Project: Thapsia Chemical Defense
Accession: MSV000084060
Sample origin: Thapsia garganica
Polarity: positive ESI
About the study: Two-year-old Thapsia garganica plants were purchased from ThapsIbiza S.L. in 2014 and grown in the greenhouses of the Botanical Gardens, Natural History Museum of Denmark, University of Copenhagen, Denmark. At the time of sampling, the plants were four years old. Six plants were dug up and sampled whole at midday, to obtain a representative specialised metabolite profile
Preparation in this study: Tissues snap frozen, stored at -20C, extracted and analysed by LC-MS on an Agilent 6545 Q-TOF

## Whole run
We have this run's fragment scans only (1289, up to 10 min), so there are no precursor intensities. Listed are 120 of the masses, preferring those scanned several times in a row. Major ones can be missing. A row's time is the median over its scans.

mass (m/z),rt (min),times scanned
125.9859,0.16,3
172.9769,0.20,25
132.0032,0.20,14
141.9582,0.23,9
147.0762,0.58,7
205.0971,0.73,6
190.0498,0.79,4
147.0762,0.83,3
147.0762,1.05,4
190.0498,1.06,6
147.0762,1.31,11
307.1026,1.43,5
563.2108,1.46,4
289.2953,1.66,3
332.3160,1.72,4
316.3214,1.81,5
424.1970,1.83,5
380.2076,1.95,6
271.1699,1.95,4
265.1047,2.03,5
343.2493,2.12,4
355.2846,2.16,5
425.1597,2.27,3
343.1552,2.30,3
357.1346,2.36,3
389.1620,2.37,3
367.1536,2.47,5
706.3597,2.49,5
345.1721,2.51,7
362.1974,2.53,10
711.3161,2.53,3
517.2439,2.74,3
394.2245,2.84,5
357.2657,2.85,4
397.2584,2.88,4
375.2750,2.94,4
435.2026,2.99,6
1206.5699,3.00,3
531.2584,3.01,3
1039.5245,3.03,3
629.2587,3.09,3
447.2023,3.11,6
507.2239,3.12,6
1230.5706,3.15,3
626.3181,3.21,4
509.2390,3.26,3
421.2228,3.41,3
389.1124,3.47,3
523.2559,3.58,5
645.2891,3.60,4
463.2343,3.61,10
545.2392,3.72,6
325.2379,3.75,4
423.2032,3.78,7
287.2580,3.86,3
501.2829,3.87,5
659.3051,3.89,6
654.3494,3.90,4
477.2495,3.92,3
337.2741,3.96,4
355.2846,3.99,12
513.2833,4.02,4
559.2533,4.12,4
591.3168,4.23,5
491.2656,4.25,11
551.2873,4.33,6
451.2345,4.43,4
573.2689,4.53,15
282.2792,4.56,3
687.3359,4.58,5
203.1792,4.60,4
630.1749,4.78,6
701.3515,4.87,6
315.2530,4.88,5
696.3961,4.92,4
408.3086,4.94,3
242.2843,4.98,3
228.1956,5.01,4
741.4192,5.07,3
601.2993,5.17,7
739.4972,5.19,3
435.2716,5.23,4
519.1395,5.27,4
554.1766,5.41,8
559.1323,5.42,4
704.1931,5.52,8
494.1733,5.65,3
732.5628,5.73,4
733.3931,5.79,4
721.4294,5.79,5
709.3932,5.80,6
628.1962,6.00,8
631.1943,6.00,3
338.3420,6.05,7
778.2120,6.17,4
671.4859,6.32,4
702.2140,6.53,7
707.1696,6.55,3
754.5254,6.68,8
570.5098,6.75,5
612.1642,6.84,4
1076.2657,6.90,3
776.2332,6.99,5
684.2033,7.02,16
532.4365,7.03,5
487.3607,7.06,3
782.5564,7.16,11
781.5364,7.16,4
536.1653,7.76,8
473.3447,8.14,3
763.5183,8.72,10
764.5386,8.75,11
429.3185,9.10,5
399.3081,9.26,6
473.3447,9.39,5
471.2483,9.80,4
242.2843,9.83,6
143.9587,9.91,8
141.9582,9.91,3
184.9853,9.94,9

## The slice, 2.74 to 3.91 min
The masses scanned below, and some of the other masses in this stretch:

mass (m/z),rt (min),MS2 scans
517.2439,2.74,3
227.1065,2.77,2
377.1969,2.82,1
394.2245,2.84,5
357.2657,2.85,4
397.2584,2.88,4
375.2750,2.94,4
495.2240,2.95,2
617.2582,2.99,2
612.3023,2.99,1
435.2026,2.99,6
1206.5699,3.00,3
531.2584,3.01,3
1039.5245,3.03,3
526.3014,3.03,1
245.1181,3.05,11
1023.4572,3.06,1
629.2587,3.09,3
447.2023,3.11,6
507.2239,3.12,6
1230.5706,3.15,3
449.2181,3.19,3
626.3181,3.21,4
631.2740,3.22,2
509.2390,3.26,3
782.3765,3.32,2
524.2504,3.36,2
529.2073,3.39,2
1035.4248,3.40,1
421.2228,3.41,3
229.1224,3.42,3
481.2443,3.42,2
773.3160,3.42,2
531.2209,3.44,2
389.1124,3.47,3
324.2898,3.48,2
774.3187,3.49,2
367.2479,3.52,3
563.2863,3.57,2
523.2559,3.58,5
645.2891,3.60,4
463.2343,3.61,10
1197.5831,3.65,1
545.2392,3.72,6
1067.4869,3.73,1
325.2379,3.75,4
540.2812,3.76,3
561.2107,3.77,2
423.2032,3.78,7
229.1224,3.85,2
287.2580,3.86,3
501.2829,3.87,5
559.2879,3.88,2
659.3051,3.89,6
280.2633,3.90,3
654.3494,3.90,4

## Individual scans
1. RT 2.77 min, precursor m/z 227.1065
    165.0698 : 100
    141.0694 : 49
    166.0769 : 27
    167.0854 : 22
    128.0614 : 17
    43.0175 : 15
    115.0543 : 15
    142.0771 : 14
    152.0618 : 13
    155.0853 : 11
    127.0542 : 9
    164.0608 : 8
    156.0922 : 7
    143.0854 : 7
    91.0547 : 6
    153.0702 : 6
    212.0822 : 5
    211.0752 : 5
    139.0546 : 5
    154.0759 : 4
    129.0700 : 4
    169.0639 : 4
Composition C15H15O2+; not identified further. (p = 1.00)

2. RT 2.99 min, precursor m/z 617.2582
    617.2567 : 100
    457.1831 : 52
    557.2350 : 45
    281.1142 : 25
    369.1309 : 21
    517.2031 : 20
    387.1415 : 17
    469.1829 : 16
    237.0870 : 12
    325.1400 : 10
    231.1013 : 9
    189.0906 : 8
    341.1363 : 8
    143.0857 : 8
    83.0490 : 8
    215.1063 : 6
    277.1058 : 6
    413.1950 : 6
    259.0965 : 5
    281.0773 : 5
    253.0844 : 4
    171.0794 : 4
Likely CC=C(C)C(=O)OC1C(C)=C2C(C1OC(=O)CCC)C(C)(OC(C)=O)CC(OC(=O)CCC)C1(O)C2OC(=O)C1(C)O (C30H42O12, [M+Na]+). (p = 0.71).
Chance of each structure for C30H42O12 [M+Na]+:
  CC=C(C)C(=O)OC1C(C)=C2C(C1OC(=O)CCC)C(C)(OC(C)=O)CC(OC(=O)CCC)C1(O)C2OC(=O)C1(C)O, p=71%
  not listed, p=29%

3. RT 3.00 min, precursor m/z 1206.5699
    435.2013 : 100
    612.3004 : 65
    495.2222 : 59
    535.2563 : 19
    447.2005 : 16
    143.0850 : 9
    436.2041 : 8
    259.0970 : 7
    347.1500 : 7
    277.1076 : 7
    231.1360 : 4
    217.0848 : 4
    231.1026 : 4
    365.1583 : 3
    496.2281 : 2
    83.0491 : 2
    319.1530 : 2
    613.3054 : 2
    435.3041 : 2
Elutes with scan 2, and the two masses fit one molecule, C30H42O12, as [M+Na]+ there and [2M+NH4]+ here. [2M+NH4]+ of C30H42O12; best candidate, uncertain: CC=C(C)C(=O)OC1C(C)=C2C(C1OC(=O)CCC)C(C)(OC(C)=O)CC(OC(=O)CCC)C1(O)C2OC(=O)C1(C)O. Another ion of the same compound would help confirm this. (p = 0.68)

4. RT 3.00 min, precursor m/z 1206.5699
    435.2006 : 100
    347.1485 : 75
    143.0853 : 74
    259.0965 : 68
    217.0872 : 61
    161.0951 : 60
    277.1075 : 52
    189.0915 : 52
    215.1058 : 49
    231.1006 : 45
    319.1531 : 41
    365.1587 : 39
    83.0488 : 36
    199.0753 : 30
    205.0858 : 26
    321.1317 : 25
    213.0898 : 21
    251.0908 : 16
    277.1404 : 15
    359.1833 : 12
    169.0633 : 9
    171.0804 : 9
Elutes with scan 2, and together they fit one molecule, C30H42O12, as [M+Na]+ there and [2M+NH4]+ here. [2M+NH4]+ of C30H42O12; best candidate, uncertain: CC=C(C)C(=O)OC1C(C)=C2C(C1OC(=O)CCC)C(C)(OC(C)=O)CC(OC(=O)CCC)C1(O)C2OC(=O)C1(C)O. Another ion of the same compound would help confirm this. (p = 0.67)

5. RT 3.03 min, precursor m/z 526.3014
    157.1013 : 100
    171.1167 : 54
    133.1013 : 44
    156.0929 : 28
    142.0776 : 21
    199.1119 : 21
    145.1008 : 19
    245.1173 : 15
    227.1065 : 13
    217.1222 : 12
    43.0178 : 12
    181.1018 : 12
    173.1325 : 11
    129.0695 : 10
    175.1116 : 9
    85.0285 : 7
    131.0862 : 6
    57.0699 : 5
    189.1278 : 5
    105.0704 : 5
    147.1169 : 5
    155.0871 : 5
Ion C27H44NO9+, likely [M+NH4]+ of C27H40O9; structure open. (p = 0.95)

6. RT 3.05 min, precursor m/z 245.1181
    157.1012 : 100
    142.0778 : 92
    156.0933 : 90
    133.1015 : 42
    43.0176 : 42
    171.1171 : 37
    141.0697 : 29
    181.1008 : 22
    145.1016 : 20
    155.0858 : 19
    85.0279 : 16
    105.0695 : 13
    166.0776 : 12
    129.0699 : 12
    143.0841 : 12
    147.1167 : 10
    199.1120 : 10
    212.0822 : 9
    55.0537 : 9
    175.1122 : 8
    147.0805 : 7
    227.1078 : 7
Composition C15H17O3+; not identified further. (p = 1.00)

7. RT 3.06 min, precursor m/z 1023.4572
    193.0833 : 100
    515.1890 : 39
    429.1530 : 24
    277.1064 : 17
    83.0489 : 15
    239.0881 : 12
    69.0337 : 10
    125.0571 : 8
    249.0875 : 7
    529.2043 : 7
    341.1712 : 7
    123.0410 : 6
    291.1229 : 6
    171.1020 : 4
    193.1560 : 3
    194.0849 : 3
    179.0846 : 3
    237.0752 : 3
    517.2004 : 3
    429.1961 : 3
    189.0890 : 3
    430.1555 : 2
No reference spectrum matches. No confident formula. Low-mass fragments fit 83.0489 C5H7O+, 69.0337 C4H5O+.

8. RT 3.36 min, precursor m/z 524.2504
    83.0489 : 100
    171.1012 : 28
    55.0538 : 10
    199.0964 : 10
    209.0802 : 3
Ion C26H38NO10+, likely [M+NH4]+ of C26H34O10; structure open. (p = 1.00). Likely class: Benzodioxoles.
Chance of each structure for C26H34O10 [M+NH4]+:
  Neohelmanthicin A, CC=C(C)C(=O)OC(c1cc(OC)c2c(c1)OCO2)C(C)OC(=O)C(C)(O)C(C)OC(=O)C(C)=CC, p=42%
  not listed, p=58%

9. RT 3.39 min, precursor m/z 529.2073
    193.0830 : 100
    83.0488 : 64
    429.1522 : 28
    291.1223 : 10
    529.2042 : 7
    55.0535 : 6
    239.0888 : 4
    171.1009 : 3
Elutes with scan 8, and together they fit one molecule, C26H34O10, as [M+NH4]+ there and [M+Na]+ here. Likely Neohelmanthicin A, CC=C(C)C(=O)OC(c1cc(OC)c2c(c1)OCO2)C(C)OC(=O)C(C)(O)C(C)OC(=O)C(C)=CC (C26H34O10, [M+Na]+). (p = 0.73). Likely class: Benzodioxoles.
Chance of each structure for C26H34O10 [M+Na]+:
  Neohelmanthicin A, CC=C(C)C(=O)OC(c1cc(OC)c2c(c1)OCO2)C(C)OC(=O)C(C)(O)C(C)OC(=O)C(C)=CC, p=73%
  CC=C(C)C(=O)OC(c1cc(OC)c2c(c1)OCO2)C(C)OC(=O)C(C)(OC(=O)C(C)=CC)C(C)O, p=3%
  not listed, p=24%

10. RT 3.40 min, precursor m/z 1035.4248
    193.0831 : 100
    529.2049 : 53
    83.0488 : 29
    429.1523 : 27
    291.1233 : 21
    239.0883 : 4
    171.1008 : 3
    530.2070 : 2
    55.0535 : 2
Appears at about the same time as scan 9, and the two masses fit one molecule, C26H34O10, as [M+Na]+ there and [2M+Na]+ here. The ion is then C52H68NaO20+.

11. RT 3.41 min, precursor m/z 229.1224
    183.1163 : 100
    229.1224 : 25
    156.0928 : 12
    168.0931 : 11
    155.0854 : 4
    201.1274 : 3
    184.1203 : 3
Composition C15H17O2+; not identified further. (p = 1.00)

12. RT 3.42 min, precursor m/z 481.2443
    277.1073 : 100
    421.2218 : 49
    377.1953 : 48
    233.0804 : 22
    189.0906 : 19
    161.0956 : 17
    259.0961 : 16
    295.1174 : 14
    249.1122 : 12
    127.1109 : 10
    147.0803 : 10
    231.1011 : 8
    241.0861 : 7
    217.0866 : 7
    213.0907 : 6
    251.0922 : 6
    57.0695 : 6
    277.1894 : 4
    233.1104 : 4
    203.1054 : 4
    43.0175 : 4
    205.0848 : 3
Composition C25H37O9+; not identified further. Possibly formed in the source. (p = 0.94)

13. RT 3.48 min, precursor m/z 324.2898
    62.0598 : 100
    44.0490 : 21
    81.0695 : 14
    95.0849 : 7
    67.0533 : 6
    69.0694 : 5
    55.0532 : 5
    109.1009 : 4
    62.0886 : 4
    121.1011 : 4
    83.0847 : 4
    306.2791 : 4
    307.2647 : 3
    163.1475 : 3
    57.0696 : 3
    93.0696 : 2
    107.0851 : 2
Lipid NAE 18:2 (C20H37NO2, [M+H]+); chains and positions are not fixed. (p = 0.95)

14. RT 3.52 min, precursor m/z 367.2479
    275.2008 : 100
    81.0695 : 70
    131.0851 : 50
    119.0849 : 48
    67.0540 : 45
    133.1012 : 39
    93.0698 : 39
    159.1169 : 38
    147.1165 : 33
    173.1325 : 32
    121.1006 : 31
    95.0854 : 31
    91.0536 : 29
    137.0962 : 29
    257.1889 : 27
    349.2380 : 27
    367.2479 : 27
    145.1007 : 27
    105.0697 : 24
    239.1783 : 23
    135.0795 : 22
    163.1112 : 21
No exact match. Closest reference: FA 18:2;O3 ([M+H-H2O]+ 311.2217), shifted by +56.0262 (+C3H4O). Ion formula C21H35O5+.

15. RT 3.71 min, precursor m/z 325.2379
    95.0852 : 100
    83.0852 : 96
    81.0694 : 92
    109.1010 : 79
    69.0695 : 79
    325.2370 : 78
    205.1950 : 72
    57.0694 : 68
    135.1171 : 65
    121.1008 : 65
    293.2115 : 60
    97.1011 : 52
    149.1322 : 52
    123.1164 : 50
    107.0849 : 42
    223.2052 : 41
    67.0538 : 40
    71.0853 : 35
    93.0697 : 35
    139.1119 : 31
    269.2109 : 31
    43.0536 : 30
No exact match. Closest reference: MG 16:1 ([M+H-H2O]+ 311.2581), shifted by +13.9793 (+O -H2). That gives C19H33O4+. Likely change: CH2 oxidized to a carbonyl. Treat the relationship as a lead only.

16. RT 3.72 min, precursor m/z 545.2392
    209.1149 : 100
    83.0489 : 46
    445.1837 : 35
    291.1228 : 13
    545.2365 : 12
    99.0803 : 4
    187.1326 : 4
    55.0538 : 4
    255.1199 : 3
Likely Neohelmanthicin C, CC=C(C)C(=O)OC(c1cc(OC)c2c(c1)OCO2)C(C)OC(=O)C(C)(O)C(C)OC(=O)CCCCC (C27H38O10, [M+Na]+). (p = 0.73). Likely class: Benzodioxoles.
Chance of each structure for C27H38O10 [M+Na]+:
  Neohelmanthicin C, CC=C(C)C(=O)OC(c1cc(OC)c2c(c1)OCO2)C(C)OC(=O)C(C)(O)C(C)OC(=O)CCCCC, p=73%
  not listed, p=27%

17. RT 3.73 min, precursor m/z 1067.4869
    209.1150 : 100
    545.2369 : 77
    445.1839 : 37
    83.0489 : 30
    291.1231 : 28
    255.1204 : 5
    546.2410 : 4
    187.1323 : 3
Comes out with scan 16, and the two masses fit one molecule, C27H38O10, as [M+Na]+ there and [2M+Na]+ here. The ion is then C54H76NaO20+.

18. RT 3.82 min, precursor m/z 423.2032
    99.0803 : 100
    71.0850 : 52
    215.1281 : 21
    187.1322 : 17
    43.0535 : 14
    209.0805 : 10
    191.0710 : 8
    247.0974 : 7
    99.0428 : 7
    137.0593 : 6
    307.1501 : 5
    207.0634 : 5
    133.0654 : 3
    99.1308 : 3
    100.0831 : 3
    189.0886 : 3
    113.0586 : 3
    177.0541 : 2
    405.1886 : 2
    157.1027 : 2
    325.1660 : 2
Ion formula probably C22H31O8+. A better scan would help confirm this. (p = 0.74)

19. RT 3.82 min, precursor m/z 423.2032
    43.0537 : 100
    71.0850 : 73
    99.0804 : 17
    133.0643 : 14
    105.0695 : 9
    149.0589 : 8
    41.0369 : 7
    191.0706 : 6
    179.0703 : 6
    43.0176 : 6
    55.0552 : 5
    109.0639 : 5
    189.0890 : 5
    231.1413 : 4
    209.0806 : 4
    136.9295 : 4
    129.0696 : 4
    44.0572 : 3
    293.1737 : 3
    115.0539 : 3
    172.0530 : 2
Ion formula probably C22H31O8+. A better scan would help confirm this. (p = 0.68)

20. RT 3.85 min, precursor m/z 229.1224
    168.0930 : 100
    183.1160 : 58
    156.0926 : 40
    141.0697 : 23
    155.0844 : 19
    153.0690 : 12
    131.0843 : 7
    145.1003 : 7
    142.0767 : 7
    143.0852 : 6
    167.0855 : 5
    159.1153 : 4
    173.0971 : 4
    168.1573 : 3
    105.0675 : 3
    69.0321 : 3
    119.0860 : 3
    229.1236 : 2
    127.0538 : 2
Composition C15H17O2+; not identified further. (p = 1.00).
Chance of each structure for C15H16O2 [M+H]+:
  Chamazulenecarboxylic acid, Cc1ccc(C(C)C(=O)O)cc2c(C)ccc1-2, p=11%
  not listed, p=89%

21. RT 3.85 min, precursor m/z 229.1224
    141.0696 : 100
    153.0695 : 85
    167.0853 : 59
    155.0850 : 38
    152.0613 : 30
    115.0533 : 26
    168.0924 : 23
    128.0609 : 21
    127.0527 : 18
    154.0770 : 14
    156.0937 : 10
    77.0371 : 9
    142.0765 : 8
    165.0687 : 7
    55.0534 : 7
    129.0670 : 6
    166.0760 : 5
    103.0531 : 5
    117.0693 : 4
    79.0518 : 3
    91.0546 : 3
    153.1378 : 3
Ion C15H17O2+, likely [M+H]+ of C15H16O2; structure open. (p = 0.73)

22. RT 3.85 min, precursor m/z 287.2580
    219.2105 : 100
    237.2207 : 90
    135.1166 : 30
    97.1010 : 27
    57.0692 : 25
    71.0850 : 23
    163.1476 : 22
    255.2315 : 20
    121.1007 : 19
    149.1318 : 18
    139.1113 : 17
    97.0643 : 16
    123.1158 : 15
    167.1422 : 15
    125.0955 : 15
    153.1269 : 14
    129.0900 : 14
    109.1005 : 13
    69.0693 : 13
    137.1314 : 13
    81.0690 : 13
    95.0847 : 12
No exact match. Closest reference: 16-hydroxypalmitic acid, O=C(O)CCCCCCCCCCCCCCCO ([M+H]+ 273.2424), shifted by +14.0157 (+CH2). Likely C17H34O3, observed as [M+H]+. Likely change: one more CH2 (methylated form or homolog). Treat the relationship as a lead only.

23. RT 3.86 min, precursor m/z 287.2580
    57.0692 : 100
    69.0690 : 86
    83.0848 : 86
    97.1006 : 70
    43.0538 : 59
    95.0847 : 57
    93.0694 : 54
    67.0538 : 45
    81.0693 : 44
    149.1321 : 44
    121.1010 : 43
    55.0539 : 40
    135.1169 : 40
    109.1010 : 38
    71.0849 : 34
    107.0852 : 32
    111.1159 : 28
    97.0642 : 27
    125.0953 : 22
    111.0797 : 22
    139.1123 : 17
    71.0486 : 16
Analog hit: Methyl 12-hydroxyoctadecanoate | CCCCCCC(O)CCCCCCCCCCC(=O)OC | [M+H]+ | delta -28.0313 | -C2H4. Formula C17H34O3, [M+H]+. Most simply C2H4 fewer (chain two carbons shorter), position undetermined. The scaffold is a hypothesis.

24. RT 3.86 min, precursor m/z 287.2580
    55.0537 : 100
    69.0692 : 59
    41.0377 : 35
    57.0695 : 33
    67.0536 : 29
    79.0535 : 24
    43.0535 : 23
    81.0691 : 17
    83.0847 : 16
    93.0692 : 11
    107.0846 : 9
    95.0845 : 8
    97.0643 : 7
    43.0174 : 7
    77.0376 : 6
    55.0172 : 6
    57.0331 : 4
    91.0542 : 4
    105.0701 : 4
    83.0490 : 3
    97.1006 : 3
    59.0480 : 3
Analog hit: Dibutyl nonanedioate | CCCCOC(=O)CCCCCCCC(=O)OCCCC | [M+H]+ | delta -13.9793 | +H2 -O. Ion C17H35O3+, neutral C17H34O3. Likely change: a carbonyl reduced to CH2. Treat the relationship as a lead only.

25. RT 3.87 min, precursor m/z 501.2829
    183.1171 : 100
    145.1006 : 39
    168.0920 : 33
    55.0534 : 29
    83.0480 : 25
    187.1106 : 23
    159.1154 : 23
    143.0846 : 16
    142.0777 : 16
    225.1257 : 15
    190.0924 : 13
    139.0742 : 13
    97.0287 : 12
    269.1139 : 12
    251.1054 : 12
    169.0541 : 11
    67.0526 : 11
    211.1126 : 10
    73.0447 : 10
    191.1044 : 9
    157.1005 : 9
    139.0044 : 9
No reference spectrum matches. No confident formula. Low-mass fragments fit 159.1154 C12H15+, 145.1006 C11H13+, 143.0846 C11H11+, 97.0287 C5H5O2+, 55.0534 C4H7+.

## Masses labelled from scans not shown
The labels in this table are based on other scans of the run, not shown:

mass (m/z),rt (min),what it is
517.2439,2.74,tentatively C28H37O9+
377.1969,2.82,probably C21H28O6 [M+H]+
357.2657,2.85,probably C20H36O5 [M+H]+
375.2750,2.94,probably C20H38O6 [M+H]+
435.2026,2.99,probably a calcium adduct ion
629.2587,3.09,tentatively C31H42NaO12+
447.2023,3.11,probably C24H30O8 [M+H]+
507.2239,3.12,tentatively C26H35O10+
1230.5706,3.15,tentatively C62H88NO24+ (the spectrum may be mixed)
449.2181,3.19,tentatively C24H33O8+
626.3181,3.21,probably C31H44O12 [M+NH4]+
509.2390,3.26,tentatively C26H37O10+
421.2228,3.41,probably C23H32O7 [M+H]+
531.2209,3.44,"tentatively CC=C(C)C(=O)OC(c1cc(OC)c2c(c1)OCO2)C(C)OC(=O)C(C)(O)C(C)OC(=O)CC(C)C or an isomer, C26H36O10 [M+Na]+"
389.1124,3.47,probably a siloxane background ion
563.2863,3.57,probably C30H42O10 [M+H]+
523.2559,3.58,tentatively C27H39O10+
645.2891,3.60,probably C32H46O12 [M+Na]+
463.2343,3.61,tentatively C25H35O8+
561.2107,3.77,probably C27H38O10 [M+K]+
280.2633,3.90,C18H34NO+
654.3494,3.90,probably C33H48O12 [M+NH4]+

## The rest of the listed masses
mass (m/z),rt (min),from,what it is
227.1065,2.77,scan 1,C15H15O2+
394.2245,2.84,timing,probably [M+NH4]+ of the molecule that gives 377.1969 (C21H28O6)
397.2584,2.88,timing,probably [M+Na]+ of the molecule that gives 375.2750 (C20H38O6)
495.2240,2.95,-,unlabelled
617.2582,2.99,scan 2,"likely CC=C(C)C(=O)OC1C(C)=C2C(C1OC(=O)CCC)C(C)(OC(C)=O)CC(OC(=O)CCC)C1(O)C2OC(=O)C1(C)O, C30H42O12 [M+Na]+"
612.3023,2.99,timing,probably [M+NH4]+ of the molecule that gives 617.2582 (C30H42O12)
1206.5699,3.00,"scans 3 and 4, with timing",probably [2M+NH4]+ of the molecule that gives 617.2582 (C30H42O12)
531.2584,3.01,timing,probably [M+Na]+ of the molecule that gives 526.3014 (C27H40O9)
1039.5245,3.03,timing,probably [2M+Na]+ of the molecule that gives 526.3014 (C27H40O9)
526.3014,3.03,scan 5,probably C27H40O9 [M+NH4]+
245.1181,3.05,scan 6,C15H17O3+
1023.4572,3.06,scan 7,unlabelled
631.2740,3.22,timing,probably [M+Na]+ of the molecule that gives 626.3181 (C31H44O12)
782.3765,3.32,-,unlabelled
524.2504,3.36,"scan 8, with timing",probably [M+NH4]+ of the molecule that gives 529.2073 (likely Neohelmanthicin A)
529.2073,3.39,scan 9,"likely Neohelmanthicin A, C26H34O10 [M+Na]+"
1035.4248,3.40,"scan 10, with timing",probably [2M+Na]+ of the molecule that gives 529.2073 (likely Neohelmanthicin A)
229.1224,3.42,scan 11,C15H17O2+
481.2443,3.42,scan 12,probably C25H37O9+
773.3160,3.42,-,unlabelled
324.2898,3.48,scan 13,"NAE 18:2, C20H37NO2 [M+H]+"
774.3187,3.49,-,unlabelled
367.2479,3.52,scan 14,C21H35O5+
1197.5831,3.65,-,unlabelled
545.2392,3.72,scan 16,"likely Neohelmanthicin C, C27H38O10 [M+Na]+"
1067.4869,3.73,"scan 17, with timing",probably [2M+Na]+ of the molecule that gives 545.2392 (likely Neohelmanthicin C)
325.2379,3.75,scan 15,C19H33O4+
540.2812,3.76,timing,probably [M+NH4]+ of the molecule that gives 561.2107 (C27H38O10)
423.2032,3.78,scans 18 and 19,tentatively C22H31O8+
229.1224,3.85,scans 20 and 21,probably C15H16O2 [M+H]+
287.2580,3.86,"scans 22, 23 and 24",probably C17H34O3 [M+H]+
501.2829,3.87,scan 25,unlabelled
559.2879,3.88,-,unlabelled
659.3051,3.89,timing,probably [M+Na]+ of the molecule that gives 654.3494 (C33H48O12)

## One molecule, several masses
- At 2.82 min, 2 masses probably come from one molecule, C21H28O6: 377.1969 [M+H]+ and 394.2245 [M+NH4]+.
- At 2.94 min, 2 masses probably come from one molecule, C20H38O6: 375.2750 [M+H]+ and 397.2584 [M+Na]+.
- At 2.99 min, 3 masses probably come from one molecule, likely CC=C(C)C(=O)OC1C(C)=C2C(C1OC(=O)CCC)C(C)(OC(C)=O)CC(OC(=O)CCC)C1(O)C2OC(=O)C1(C)O (C30H42O12): 617.2582 [M+Na]+, 612.3023 [M+NH4]+ and 1206.5699 [2M+NH4]+.
- At 3.03 min, 3 masses probably come from one molecule, C27H40O9: 526.3014 [M+NH4]+, 531.2584 [M+Na]+ and 1039.5245 [2M+Na]+.
- At 3.21 min, 2 masses probably come from one molecule, C31H44O12: 626.3181 [M+NH4]+ and 631.2740 [M+Na]+.
- At 3.39 min, 3 masses probably come from one molecule, likely Neohelmanthicin A (C26H34O10): 529.2073 [M+Na]+, 524.2504 [M+NH4]+ and 1035.4248 [2M+Na]+.
- At 3.72 min, 2 masses probably come from one molecule, likely Neohelmanthicin C (C27H38O10): 545.2392 [M+Na]+ and 1067.4869 [2M+Na]+.
- At 3.77 min, 2 masses probably come from one molecule, C27H38O10: 561.2107 [M+K]+ and 540.2812 [M+NH4]+.
- At 3.90 min, 2 masses probably come from one molecule, C33H48O12: 654.3494 [M+NH4]+ and 659.3051 [M+Na]+.